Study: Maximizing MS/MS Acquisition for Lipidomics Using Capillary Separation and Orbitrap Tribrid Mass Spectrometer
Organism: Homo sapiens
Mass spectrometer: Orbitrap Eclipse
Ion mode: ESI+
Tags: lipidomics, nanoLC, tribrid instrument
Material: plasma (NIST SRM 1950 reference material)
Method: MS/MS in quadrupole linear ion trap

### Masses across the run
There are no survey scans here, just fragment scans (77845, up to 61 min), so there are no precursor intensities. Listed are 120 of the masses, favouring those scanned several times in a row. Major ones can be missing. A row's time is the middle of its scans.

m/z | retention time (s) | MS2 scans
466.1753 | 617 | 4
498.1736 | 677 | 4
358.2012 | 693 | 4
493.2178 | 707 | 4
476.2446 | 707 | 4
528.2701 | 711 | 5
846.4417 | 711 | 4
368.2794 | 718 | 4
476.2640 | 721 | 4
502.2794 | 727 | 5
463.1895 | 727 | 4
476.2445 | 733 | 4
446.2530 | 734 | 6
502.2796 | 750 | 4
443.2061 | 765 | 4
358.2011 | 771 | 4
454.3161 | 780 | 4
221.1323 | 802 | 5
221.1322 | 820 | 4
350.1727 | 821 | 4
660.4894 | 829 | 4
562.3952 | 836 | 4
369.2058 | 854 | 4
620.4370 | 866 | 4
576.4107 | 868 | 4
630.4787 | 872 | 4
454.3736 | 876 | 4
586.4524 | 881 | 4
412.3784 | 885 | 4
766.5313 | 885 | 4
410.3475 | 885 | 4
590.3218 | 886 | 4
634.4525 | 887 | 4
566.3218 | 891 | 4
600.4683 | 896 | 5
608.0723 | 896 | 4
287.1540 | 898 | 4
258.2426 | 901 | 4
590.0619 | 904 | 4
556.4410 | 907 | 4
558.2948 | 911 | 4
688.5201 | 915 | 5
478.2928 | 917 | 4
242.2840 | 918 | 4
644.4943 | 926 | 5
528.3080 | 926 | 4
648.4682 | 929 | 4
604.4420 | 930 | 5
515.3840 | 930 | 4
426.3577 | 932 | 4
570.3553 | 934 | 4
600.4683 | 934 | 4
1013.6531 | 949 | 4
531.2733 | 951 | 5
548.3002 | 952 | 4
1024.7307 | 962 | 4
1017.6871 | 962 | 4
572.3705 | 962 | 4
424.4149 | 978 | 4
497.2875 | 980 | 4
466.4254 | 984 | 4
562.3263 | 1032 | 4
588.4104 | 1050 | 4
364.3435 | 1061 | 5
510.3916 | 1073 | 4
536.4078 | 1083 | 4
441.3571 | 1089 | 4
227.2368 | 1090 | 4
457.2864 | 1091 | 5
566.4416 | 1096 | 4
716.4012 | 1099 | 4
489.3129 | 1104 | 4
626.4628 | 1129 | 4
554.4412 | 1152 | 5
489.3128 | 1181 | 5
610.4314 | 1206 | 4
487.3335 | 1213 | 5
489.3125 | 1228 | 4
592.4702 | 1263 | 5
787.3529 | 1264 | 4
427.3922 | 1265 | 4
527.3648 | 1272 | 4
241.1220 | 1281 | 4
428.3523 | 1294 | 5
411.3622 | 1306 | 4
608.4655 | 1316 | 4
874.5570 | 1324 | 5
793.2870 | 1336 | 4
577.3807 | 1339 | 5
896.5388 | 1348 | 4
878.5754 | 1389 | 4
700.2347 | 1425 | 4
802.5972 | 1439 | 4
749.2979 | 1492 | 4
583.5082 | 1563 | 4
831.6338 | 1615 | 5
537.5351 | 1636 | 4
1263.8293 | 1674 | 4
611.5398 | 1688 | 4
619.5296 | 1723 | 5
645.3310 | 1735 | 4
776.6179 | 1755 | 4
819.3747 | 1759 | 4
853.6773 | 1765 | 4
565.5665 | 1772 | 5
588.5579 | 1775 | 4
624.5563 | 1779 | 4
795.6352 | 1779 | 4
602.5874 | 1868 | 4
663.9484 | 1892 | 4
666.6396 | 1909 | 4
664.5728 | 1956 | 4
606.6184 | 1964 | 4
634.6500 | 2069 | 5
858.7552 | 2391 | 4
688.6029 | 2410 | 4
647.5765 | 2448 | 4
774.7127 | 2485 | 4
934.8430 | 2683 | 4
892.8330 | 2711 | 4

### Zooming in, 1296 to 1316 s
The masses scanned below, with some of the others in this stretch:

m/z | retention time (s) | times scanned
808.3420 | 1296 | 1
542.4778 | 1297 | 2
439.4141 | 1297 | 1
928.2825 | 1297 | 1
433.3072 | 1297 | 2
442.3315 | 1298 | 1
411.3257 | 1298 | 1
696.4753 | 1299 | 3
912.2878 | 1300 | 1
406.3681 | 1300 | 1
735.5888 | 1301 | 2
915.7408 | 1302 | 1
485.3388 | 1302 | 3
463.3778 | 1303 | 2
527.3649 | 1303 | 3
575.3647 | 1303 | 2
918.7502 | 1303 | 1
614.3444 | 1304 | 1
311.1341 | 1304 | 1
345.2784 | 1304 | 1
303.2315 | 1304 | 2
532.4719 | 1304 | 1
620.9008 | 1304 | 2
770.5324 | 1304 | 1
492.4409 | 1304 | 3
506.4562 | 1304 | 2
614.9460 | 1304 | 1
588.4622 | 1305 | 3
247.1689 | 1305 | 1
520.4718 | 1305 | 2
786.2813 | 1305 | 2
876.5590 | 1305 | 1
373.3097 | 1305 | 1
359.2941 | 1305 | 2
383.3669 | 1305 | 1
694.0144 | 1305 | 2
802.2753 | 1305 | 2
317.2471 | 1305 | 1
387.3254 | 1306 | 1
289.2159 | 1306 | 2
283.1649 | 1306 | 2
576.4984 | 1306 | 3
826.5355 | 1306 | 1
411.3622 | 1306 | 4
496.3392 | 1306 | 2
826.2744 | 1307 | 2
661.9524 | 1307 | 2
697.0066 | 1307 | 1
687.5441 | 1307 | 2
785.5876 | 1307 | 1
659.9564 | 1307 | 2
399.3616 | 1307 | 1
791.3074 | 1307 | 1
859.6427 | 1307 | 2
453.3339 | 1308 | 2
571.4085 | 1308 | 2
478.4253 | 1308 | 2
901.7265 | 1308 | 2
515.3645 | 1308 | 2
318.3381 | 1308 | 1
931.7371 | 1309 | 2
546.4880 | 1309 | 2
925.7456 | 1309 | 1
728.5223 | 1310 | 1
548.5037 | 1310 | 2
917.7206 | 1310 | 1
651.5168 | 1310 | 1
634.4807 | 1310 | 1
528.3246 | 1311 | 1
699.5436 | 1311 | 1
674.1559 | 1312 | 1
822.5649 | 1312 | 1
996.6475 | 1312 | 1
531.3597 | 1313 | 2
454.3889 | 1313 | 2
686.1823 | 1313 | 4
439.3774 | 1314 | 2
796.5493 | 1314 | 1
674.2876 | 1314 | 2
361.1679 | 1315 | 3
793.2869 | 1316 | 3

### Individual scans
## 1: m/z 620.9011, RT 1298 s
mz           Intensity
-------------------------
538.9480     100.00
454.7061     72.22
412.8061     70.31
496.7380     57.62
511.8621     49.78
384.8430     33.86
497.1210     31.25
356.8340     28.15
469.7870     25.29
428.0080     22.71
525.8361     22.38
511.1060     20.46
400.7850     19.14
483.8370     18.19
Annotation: Likely inorganic or metal-containing ion. (p = 0.65)

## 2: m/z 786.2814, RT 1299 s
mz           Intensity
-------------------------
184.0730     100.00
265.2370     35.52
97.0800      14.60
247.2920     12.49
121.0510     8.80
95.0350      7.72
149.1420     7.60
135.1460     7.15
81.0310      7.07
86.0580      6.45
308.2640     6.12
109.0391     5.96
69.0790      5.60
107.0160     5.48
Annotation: No formula scored well. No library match.

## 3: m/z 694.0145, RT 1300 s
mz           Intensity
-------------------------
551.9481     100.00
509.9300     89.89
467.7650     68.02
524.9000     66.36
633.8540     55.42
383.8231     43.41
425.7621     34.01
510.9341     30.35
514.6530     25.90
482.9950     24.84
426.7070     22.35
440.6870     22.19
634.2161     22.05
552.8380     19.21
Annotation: Likely inorganic or metal-containing ion. (p = 0.65)

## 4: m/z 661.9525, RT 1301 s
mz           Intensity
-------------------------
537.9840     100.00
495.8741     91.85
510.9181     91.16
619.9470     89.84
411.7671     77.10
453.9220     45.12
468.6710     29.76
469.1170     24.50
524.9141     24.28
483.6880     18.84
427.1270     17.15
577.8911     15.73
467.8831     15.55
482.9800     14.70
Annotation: Likely inorganic or metal-containing ion. (p = 0.65)

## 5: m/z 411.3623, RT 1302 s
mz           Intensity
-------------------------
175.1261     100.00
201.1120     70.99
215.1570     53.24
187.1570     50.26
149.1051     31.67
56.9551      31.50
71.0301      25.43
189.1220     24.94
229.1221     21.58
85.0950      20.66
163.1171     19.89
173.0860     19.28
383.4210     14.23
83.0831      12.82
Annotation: Best ion formula, uncertain: C29H47O+. A better scan would help confirm this. Some main peaks are unassigned, so the spectrum may be mixed.

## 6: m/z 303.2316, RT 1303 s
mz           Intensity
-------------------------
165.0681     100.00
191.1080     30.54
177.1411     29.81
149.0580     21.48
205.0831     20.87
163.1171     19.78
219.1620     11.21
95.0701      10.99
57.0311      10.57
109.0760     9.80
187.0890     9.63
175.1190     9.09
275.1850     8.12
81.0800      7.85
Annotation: Best ion formula, uncertain: C20H31O2+. A better scan would help confirm this. Some main peaks are unassigned, so the spectrum may be mixed.

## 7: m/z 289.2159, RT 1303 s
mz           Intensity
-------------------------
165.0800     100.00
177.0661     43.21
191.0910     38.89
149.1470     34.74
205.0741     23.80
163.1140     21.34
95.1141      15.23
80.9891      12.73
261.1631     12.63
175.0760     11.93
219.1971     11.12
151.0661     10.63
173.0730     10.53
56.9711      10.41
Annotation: Best ion formula, uncertain: C19H29O2+. A better scan would help confirm this. Some main peaks are unassigned, so the spectrum may be mixed.

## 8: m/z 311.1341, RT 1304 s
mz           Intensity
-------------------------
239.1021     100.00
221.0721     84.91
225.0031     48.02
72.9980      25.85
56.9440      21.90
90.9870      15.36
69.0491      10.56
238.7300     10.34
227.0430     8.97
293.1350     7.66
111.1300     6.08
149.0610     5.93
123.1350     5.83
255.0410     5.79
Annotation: Likely siloxane background ion. A better scan would help confirm this. (p = 0.93)

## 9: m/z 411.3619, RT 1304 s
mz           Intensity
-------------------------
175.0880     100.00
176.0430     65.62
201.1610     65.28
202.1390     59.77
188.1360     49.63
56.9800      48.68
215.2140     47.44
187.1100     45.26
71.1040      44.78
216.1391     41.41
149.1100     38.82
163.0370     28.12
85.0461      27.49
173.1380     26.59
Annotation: Best ion formula, uncertain: C29H47O+. A better scan would help confirm this. Some main peaks are unassigned, so the spectrum may be mixed.

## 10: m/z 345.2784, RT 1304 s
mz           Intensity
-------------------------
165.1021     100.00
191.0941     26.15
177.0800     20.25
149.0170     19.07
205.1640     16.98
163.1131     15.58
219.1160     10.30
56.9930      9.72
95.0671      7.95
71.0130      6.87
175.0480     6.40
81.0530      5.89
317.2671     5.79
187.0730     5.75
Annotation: No formula scored well. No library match.

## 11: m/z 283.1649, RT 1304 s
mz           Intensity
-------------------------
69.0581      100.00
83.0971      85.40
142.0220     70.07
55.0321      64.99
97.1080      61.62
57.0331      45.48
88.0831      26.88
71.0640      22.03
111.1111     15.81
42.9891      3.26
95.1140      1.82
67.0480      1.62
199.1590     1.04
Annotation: Best ion formula, uncertain: C14H23N2O4+. A better scan would help confirm this. Some main peaks are unassigned, so the spectrum may be mixed.

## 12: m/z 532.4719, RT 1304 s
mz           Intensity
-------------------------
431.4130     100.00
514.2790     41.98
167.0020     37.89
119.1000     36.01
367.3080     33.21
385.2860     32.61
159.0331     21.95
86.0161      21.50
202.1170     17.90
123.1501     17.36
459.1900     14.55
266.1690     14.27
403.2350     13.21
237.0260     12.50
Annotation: Best ion formula, uncertain: C34H62NO3+. A better scan would help confirm this.

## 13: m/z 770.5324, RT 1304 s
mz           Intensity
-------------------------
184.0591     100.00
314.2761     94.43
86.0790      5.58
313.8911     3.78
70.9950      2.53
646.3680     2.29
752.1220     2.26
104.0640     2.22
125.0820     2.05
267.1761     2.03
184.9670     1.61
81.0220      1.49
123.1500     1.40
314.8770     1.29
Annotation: Best ion formula, uncertain: C42H77NO9P+. (p = 0.61).
Peak assignments: 184.0591 C8H10NO4+

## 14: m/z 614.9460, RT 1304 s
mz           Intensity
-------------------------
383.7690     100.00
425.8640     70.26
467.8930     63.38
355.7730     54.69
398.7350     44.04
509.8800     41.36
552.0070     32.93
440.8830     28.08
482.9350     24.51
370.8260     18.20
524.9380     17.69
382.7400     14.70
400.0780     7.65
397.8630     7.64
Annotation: Likely inorganic or metal-containing ion. (p = 0.65)

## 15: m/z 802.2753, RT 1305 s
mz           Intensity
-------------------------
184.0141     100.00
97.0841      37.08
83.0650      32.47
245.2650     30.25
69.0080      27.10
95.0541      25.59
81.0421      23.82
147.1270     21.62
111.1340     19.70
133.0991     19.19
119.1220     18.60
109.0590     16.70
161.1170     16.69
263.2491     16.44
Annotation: No formula scored well. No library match.

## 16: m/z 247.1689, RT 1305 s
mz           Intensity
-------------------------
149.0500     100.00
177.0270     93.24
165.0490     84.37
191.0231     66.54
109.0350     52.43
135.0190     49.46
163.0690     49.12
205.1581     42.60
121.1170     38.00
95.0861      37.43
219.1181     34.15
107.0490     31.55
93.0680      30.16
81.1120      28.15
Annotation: Neutral losses: C2H2O to 205.1581. No formula scored well. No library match.

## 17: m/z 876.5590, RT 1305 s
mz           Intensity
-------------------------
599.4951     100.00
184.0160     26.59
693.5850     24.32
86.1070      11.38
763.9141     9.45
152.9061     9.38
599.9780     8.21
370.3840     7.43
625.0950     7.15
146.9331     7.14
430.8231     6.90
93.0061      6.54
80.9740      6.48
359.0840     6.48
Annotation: Best ion formula, uncertain: C45H83NO13P+. (p = 0.79). Class: Glycerophospholipids.
Peak assignments: 184.0160 C7H7NO3P+; 80.9740 H2O3P+

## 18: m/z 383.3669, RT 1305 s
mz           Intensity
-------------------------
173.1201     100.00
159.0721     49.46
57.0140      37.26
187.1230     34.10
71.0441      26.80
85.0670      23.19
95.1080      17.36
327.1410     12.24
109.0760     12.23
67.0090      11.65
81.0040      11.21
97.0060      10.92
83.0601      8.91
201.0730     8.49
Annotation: No formula scored well. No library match.

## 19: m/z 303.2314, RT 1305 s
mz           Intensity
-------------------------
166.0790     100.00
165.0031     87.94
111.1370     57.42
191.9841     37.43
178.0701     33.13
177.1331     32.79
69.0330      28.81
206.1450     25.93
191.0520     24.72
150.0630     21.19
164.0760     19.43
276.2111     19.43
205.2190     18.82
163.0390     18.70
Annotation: Best ion formula, uncertain: C20H31O2+. A better scan would help confirm this. Some main peaks are unassigned, so the spectrum may be mixed.

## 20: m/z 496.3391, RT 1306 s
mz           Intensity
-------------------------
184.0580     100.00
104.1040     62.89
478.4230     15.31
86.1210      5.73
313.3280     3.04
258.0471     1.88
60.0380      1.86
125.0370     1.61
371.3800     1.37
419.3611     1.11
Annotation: Best ion formula, uncertain: C24H51NO7P+.

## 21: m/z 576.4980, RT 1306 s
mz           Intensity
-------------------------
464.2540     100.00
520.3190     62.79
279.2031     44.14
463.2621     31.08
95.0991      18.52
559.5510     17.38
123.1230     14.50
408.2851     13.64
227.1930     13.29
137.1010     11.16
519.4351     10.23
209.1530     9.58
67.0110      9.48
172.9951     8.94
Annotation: The ion is C36H66NO4+. A better scan would help confirm this. Some main peaks are unassigned, so the spectrum may be mixed.

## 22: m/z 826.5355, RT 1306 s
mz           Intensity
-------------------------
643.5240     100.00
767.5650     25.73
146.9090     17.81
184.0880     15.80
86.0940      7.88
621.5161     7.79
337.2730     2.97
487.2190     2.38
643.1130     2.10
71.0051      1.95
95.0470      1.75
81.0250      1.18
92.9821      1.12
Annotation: C46H78NNaO8P+; most likely C46H78NO8P as [M+Na]+. No structure assigned. (p = 0.89). Class: Glycerophospholipids. A better scan would help confirm this.
Peak assignments: 643.5240 C39H72NaO5+

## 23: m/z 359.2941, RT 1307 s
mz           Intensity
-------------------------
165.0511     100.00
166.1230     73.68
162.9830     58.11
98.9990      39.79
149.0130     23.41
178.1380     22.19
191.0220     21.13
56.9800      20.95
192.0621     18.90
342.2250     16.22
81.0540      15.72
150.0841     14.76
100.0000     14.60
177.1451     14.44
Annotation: No formula scored well. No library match.

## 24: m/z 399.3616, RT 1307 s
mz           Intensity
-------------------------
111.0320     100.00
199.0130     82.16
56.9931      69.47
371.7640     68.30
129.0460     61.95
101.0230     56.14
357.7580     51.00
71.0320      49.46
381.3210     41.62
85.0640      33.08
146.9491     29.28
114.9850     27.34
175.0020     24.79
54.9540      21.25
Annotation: Best ion formula, uncertain: C28H47O+. A better scan would help confirm this. Some main peaks are unassigned, so the spectrum may be mixed.

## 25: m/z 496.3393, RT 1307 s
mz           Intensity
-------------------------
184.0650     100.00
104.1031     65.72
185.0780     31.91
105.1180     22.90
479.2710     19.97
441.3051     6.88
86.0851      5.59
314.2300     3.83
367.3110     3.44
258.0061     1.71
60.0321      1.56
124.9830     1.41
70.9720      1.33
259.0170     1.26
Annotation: Best ion formula, uncertain: C24H51NO7P+.

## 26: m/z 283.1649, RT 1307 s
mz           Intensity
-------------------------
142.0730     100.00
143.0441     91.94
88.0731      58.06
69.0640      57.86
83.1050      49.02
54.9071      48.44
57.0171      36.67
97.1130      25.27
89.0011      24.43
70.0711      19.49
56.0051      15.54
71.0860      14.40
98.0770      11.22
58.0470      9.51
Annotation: Best ion formula, uncertain: C14H23N2O4+. A better scan would help confirm this.

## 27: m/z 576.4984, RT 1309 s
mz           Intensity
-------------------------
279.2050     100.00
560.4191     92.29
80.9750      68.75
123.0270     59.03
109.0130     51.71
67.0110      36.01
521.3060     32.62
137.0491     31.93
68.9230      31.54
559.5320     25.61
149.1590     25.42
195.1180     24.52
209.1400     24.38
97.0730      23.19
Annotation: The ion is C36H66NO4+. A better scan would help confirm this. Some main peaks are unassigned, so the spectrum may be mixed.

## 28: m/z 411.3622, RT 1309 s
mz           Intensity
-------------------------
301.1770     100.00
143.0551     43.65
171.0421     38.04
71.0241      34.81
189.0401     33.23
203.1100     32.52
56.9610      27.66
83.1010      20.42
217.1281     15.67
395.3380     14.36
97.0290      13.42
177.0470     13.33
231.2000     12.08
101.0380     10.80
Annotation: Best ion formula, uncertain: C29H47O+. A better scan would help confirm this. Some main peaks are unassigned, so the spectrum may be mixed.

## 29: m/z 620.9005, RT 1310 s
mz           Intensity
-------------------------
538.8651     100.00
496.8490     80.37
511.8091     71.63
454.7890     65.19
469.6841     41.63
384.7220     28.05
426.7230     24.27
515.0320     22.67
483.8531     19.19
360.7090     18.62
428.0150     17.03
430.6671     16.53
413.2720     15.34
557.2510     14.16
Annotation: Likely inorganic or metal-containing ion. (p = 0.65)

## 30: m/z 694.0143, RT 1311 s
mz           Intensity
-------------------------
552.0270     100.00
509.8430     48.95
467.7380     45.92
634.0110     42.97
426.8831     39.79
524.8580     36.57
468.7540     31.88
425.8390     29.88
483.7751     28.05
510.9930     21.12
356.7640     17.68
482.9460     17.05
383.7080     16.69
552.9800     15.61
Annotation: Likely inorganic or metal-containing ion. (p = 0.65)

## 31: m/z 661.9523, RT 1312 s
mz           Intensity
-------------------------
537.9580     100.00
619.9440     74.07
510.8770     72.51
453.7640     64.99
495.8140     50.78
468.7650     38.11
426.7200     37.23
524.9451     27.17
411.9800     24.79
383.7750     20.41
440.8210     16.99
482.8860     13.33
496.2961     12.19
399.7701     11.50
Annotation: Likely inorganic or metal-containing ion. (p = 0.65)

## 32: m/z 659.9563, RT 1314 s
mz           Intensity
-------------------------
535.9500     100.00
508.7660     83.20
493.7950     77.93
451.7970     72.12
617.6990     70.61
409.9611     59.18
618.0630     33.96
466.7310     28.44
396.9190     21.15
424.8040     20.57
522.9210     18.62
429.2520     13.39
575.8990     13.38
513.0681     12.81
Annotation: Likely inorganic or metal-containing ion. (p = 0.65)

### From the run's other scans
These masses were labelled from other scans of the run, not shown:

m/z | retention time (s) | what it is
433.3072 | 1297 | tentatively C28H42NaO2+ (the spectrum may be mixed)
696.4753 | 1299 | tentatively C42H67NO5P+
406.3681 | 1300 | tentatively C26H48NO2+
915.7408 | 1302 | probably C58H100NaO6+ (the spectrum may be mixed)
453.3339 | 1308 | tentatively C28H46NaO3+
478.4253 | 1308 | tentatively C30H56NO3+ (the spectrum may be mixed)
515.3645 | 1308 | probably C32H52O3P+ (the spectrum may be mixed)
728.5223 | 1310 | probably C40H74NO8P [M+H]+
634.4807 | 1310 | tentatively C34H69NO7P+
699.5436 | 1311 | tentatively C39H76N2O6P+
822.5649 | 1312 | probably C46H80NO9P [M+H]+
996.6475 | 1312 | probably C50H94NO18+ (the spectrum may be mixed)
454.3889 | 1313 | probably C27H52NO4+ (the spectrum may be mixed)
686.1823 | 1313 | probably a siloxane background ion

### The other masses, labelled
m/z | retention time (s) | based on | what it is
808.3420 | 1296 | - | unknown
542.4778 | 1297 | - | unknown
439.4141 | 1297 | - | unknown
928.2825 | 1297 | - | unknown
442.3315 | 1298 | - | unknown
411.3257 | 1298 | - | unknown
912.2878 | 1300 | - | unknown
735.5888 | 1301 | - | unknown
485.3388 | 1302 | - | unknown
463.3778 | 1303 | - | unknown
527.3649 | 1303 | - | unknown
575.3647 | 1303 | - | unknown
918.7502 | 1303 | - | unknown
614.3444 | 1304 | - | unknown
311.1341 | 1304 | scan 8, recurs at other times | probably a siloxane background ion (perhaps background, or a peak's tail)
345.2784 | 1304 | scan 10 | unknown
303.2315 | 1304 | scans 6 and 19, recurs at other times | tentatively C20H31O2+ (the spectrum may be mixed) (perhaps background, or a peak's tail)
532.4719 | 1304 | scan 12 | tentatively C34H62NO3+
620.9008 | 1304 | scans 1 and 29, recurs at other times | probably an inorganic or metal-containing ion (perhaps background, or a peak's tail)
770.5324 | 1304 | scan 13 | tentatively C42H77NO9P+
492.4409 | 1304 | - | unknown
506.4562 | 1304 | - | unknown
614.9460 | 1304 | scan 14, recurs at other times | probably an inorganic or metal-containing ion (perhaps background, or a peak's tail)
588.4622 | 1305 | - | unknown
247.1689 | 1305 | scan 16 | unknown
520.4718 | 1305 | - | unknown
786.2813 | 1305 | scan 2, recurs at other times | unknown (perhaps background, or a peak's tail)
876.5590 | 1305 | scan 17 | tentatively C45H83NO13P+
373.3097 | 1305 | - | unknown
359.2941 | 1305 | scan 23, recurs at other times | unknown (perhaps background, or a peak's tail)
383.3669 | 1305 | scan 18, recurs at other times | unknown (perhaps background, or a peak's tail)
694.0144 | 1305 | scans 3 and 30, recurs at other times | probably an inorganic or metal-containing ion (perhaps background, or a peak's tail)
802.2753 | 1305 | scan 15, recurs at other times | unknown (perhaps background, or a peak's tail)
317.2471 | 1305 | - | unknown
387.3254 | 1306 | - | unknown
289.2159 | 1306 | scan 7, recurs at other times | tentatively C19H29O2+ (the spectrum may be mixed) (perhaps background, or a peak's tail)
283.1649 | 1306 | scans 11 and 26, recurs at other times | tentatively C14H23N2O4+ (the spectrum may be mixed) (perhaps background, or a peak's tail)
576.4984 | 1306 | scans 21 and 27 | probably C36H66NO4+ (the spectrum may be mixed)
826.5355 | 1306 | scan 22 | probably C46H78NO8P [M+Na]+
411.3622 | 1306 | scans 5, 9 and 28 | tentatively C29H47O+ (the spectrum may be mixed)
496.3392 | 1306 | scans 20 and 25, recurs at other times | tentatively C24H51NO7P+ (perhaps background, or a peak's tail)
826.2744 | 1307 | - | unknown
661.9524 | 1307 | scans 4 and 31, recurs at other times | probably an inorganic or metal-containing ion (perhaps background, or a peak's tail)
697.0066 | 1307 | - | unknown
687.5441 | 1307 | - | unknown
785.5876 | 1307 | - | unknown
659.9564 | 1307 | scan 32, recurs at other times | probably an inorganic or metal-containing ion (perhaps background, or a peak's tail)
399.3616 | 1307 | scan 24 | tentatively C28H47O+ (the spectrum may be mixed)
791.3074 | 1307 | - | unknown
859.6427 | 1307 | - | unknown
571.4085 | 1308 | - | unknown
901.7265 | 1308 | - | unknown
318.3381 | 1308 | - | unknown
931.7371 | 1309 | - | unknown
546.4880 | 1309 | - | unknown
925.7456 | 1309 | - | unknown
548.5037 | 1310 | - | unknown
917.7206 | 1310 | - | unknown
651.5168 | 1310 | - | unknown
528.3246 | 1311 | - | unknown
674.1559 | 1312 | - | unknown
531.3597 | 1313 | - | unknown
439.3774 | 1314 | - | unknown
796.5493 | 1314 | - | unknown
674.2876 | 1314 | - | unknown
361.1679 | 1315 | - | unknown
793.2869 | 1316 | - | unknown